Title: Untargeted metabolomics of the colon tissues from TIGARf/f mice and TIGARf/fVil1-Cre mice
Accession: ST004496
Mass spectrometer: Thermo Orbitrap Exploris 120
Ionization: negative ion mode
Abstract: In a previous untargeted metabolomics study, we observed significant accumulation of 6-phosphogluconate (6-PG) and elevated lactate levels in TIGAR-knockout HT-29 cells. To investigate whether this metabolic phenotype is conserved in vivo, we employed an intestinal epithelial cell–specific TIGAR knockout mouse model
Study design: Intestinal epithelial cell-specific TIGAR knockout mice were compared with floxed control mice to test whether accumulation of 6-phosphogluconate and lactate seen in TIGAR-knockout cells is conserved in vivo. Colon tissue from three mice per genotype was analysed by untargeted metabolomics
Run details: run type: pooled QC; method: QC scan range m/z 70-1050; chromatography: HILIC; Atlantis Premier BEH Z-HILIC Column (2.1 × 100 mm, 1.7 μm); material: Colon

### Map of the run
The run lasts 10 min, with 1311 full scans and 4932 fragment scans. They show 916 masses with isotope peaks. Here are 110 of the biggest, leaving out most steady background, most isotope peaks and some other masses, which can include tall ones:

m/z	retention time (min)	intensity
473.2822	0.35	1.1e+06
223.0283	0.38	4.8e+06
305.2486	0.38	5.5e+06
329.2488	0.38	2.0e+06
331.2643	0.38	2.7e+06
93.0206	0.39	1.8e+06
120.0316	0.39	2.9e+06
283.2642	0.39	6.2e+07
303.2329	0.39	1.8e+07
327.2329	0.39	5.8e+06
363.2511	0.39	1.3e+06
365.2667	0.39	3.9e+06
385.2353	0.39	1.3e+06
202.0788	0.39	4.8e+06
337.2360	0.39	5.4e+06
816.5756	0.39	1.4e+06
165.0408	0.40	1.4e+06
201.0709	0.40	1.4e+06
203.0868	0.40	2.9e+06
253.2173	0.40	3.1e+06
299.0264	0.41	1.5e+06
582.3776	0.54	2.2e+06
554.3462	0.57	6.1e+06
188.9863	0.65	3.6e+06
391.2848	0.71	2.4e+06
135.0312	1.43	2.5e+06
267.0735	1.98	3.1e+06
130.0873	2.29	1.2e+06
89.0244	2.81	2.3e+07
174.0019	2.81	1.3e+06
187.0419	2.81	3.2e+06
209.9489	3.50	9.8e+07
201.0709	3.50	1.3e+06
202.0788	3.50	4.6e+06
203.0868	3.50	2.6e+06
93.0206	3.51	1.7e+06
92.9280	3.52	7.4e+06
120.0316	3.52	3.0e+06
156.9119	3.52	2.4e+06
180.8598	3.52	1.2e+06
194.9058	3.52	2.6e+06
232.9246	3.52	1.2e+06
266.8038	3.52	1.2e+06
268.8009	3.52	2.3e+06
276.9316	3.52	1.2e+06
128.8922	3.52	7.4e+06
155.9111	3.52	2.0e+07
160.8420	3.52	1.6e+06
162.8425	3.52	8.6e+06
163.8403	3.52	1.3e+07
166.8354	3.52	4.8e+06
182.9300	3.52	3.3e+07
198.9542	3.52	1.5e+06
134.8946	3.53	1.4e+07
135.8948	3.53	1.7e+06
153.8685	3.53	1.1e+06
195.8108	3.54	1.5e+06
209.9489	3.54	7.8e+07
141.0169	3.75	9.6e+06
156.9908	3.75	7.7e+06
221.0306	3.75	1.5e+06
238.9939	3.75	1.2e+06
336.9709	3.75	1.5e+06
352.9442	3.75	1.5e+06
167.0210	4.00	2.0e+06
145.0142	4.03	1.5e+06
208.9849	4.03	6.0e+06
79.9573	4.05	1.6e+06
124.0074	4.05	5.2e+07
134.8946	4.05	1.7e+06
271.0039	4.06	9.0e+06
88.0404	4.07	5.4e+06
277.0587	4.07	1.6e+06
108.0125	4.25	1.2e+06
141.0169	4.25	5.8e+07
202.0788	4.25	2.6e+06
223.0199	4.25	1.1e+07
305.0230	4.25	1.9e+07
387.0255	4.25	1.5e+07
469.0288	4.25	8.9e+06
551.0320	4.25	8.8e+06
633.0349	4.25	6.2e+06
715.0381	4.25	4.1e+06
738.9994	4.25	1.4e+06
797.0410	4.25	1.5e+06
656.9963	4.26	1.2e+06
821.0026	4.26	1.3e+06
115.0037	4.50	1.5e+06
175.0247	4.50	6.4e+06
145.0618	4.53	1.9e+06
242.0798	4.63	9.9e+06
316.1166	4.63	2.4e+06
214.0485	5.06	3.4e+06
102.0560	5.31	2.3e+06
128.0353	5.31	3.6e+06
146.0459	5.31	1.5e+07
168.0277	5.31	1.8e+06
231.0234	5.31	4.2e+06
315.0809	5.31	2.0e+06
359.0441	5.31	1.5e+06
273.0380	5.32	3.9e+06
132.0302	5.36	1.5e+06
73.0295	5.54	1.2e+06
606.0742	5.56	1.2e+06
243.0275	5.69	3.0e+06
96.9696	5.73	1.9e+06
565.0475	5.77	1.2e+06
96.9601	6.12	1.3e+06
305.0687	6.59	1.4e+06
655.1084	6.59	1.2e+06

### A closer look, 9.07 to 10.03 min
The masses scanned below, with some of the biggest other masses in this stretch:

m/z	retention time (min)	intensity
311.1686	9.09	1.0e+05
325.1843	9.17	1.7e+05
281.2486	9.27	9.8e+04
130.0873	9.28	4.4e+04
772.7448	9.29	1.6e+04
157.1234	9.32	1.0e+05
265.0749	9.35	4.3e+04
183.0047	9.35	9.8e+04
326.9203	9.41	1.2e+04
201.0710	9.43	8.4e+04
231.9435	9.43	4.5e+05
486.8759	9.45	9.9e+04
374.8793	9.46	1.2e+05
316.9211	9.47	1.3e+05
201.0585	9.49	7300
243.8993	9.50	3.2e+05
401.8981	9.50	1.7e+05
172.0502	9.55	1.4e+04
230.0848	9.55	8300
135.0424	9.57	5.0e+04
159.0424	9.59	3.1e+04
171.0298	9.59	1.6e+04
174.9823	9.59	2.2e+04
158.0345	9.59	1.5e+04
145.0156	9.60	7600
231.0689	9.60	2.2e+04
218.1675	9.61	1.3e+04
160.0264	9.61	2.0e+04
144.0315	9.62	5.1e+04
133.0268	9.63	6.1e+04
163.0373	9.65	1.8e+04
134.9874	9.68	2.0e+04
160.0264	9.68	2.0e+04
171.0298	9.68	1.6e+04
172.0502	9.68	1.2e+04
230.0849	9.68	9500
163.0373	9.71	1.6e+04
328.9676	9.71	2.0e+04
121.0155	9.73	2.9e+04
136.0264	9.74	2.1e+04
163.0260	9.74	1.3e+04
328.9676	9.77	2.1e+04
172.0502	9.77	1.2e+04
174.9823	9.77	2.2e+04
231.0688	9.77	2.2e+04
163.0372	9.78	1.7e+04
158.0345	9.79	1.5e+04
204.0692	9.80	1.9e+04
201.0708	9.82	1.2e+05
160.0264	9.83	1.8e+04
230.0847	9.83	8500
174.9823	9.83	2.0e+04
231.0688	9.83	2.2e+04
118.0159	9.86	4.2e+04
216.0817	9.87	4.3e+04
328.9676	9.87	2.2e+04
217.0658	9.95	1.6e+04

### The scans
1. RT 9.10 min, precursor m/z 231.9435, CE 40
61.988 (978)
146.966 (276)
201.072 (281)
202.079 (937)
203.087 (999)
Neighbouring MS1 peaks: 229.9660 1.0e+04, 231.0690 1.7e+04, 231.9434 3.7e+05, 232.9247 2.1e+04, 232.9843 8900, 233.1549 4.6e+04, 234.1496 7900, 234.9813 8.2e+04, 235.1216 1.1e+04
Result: Likely salt cluster ion: N3O9Na2-. A better scan would help confirm this.

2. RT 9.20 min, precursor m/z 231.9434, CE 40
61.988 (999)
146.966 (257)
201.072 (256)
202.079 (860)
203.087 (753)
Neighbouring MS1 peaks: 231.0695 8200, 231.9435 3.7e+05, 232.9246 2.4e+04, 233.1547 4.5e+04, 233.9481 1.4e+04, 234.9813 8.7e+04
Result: Likely salt cluster ion: N3O9Na2-. A better scan would help confirm this.

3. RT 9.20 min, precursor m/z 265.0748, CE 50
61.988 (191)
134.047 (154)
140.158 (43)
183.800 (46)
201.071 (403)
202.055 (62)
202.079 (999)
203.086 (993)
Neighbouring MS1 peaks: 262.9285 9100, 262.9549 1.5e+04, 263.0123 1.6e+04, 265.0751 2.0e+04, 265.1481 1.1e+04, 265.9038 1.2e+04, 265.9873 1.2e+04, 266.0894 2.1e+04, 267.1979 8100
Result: Candidate ion formulas, none certain: C11H10FN4O3- 0.11.

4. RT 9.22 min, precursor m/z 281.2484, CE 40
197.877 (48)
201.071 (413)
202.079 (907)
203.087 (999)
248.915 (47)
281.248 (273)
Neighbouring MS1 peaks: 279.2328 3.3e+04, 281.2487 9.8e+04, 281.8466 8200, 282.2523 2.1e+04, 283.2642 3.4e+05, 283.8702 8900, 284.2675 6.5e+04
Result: Composition C18H33O2-; not identified further. Some main peaks are unassigned, so the spectrum may be mixed.

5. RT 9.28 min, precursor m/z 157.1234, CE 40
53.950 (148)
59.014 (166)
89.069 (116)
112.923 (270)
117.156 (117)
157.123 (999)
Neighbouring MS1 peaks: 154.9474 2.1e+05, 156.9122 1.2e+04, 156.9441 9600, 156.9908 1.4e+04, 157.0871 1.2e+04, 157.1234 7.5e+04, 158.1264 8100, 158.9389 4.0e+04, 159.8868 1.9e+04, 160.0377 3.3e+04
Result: Ion C9H17O2-, likely [M-H]- of C9H18O2; structure open.

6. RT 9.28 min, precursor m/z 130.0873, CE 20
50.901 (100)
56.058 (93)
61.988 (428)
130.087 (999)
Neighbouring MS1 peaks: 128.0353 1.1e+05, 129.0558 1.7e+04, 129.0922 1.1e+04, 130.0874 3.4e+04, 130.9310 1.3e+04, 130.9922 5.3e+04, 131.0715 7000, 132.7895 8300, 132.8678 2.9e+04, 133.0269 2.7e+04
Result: Composition C6H12NO2-; not identified further.

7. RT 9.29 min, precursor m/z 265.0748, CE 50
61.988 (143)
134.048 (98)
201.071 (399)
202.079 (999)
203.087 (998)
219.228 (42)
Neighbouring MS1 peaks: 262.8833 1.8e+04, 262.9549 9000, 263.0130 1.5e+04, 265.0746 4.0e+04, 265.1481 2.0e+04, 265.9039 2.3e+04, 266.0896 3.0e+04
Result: Candidate ion formulas, none certain: C12H14N2O3P- 0.08.

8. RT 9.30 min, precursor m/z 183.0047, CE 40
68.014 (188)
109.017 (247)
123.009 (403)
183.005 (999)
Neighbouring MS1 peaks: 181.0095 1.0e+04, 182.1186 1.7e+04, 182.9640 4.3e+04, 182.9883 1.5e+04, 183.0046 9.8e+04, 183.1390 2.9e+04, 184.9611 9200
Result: Composition C6H3N2O5-; not identified further. Class: Phenols.
Annotated peaks:
- 183.005 = C6H3N2O5- (precursor)
- 109.017 = C5H3NO2-•
- 68.014 = C3H2NO-

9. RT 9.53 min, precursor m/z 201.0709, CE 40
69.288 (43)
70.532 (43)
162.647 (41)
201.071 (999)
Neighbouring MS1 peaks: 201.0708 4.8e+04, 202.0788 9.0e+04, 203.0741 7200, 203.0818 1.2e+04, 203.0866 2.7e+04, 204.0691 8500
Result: Best ion formula, uncertain: C16H9-. Possibly formed in the source.

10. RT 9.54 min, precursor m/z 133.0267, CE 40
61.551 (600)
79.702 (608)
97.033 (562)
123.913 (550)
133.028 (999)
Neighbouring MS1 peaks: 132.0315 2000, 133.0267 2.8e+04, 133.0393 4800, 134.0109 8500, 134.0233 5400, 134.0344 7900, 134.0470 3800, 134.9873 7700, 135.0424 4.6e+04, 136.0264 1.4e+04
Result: Composition C4HN6-; not identified further. Possibly formed in the source. Some main peaks are unassigned, so the spectrum may be mixed.

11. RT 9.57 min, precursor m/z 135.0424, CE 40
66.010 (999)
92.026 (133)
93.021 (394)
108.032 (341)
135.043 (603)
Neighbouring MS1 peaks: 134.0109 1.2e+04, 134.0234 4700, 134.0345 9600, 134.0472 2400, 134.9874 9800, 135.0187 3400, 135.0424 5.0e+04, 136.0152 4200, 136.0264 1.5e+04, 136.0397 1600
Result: Ion C4H3N6-, likely [M-H]- of C4H4N6; structure open.

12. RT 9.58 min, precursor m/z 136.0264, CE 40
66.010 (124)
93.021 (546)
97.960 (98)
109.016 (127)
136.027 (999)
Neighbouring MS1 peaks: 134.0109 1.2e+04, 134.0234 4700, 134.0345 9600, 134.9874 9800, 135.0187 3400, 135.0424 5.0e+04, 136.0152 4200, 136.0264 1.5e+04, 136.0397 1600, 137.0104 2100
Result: Ion C4H2N5O-, likely [M-H]- of C4H3N5O; structure open.

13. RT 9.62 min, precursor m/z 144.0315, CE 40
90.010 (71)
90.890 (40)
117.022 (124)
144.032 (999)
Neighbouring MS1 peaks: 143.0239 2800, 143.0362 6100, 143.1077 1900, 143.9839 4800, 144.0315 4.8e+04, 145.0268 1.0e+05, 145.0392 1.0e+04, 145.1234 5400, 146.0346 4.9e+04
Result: Ion C6H2N5-, likely [M-H]- of C6H3N5; structure open.
Possible structures for C6H3N5 [M-H]- (probability):
- 7H-purine-6-carbonitrile, N#Cc1ncnc2nc[nH]c12 0.37
- not listed 0.63
Annotated peaks:
- 144.032 = C6H2N5- (precursor)
- 90.010 = C4N3-

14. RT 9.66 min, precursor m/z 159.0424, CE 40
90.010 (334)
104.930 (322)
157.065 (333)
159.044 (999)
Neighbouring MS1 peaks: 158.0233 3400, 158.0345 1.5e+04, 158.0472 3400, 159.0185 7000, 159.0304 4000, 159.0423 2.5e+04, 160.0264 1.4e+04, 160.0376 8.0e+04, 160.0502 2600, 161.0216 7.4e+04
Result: Best ion formula, uncertain: C6H3N6-.

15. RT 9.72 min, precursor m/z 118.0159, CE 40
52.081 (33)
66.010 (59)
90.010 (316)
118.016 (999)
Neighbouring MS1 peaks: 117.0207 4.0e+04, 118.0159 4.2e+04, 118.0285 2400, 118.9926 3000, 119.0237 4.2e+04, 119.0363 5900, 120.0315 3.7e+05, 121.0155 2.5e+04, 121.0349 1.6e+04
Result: Ion C4N5-, likely [M-H]- of C4HN5; structure open.

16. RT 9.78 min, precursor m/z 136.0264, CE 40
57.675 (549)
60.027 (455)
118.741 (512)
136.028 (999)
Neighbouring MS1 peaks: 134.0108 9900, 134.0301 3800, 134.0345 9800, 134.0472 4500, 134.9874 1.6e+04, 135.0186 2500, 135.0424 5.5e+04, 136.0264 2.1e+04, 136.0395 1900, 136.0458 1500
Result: Composition C4H2N5O-; not identified further. A better scan would help confirm this. Some main peaks are unassigned, so the spectrum may be mixed.

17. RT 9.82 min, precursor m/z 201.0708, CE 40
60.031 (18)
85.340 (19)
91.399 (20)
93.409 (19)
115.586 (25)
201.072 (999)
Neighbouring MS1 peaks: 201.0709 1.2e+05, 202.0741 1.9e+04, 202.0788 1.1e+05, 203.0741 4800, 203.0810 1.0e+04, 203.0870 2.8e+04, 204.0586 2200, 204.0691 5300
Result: Best ion formula, uncertain: C16H9-. Possibly formed in the source.

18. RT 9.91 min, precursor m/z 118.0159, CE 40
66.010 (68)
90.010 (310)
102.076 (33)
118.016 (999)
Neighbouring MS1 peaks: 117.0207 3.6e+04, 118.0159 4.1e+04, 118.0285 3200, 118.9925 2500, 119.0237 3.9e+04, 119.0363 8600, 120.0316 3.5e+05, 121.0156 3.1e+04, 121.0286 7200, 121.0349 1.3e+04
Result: Ion C4N5-, likely [M-H]- of C4HN5; structure open.

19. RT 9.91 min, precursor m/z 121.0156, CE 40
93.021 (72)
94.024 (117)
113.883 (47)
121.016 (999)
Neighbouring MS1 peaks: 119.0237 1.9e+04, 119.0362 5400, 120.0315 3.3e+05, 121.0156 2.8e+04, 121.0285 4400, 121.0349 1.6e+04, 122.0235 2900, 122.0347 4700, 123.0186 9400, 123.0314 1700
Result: Best ion formula, uncertain: C4HN4O-.

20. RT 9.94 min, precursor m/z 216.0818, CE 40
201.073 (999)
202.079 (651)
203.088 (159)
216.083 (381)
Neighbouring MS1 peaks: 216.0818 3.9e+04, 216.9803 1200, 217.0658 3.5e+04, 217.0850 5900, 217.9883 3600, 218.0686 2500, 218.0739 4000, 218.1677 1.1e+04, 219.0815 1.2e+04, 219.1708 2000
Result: Best ion formula, uncertain: C16H10N-. A better scan would help confirm this.

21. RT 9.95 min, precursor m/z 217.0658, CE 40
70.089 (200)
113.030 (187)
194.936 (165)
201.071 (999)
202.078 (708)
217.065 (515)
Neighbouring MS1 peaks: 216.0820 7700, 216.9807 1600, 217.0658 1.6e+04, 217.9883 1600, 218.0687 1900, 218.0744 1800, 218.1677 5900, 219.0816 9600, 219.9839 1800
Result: Best ion formula, uncertain: C16H9O-.

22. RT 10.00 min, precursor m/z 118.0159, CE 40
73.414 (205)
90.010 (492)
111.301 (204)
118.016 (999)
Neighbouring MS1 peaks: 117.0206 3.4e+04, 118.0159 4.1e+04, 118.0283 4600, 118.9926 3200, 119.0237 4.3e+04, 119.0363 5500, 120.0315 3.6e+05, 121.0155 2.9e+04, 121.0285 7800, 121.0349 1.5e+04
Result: Composition C4N5-; not identified further. A better scan would help confirm this.

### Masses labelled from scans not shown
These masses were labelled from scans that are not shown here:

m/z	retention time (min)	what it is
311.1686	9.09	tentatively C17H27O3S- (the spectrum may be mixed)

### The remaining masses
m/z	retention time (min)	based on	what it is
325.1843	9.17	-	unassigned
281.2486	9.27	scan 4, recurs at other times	probably C18H33O2- (the spectrum may be mixed) (perhaps background, or a peak's tail)
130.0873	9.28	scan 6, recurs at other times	probably C6H12NO2- (perhaps background, or a peak's tail)
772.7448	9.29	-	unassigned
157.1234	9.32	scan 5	probably C9H18O2 [M-H]-
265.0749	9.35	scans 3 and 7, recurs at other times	unassigned (perhaps background, or a peak's tail)
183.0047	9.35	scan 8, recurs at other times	C6H3N2O5- (perhaps background, or a peak's tail)
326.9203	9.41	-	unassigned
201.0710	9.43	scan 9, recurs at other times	tentatively C16H9- (perhaps background, or a peak's tail)
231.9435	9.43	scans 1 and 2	probably a salt cluster ion
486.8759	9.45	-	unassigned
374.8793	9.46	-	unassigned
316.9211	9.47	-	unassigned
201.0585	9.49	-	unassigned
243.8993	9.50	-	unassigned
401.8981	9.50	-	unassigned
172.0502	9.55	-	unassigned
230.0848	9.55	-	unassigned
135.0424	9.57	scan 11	probably C4H4N6 [M-H]-
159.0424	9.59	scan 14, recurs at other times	tentatively C6H3N6- (perhaps background, or a peak's tail)
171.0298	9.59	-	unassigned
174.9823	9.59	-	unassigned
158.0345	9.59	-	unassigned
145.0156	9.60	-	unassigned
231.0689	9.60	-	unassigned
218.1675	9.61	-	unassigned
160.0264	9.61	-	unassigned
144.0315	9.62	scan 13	probably C6H3N5 [M-H]-
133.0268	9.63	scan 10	probably C4HN6- (the spectrum may be mixed)
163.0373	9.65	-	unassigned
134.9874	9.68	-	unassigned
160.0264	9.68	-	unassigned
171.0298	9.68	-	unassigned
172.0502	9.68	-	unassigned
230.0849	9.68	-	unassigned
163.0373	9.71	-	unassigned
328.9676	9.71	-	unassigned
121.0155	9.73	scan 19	tentatively C4HN4O-
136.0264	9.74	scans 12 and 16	probably C4H3N5O [M-H]-
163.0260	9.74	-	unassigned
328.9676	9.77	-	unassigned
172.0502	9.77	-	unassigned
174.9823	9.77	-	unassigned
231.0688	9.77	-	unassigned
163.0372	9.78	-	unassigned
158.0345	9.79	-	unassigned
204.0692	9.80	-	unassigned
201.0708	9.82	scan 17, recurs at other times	tentatively C16H9- (perhaps background, or a peak's tail)
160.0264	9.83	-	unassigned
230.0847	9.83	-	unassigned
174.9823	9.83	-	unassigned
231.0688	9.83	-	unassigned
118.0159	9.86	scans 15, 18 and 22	probably C4HN5 [M-H]-
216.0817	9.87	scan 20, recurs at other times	tentatively C16H10N- (perhaps background, or a peak's tail)
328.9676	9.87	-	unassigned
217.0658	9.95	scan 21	tentatively C16H9O-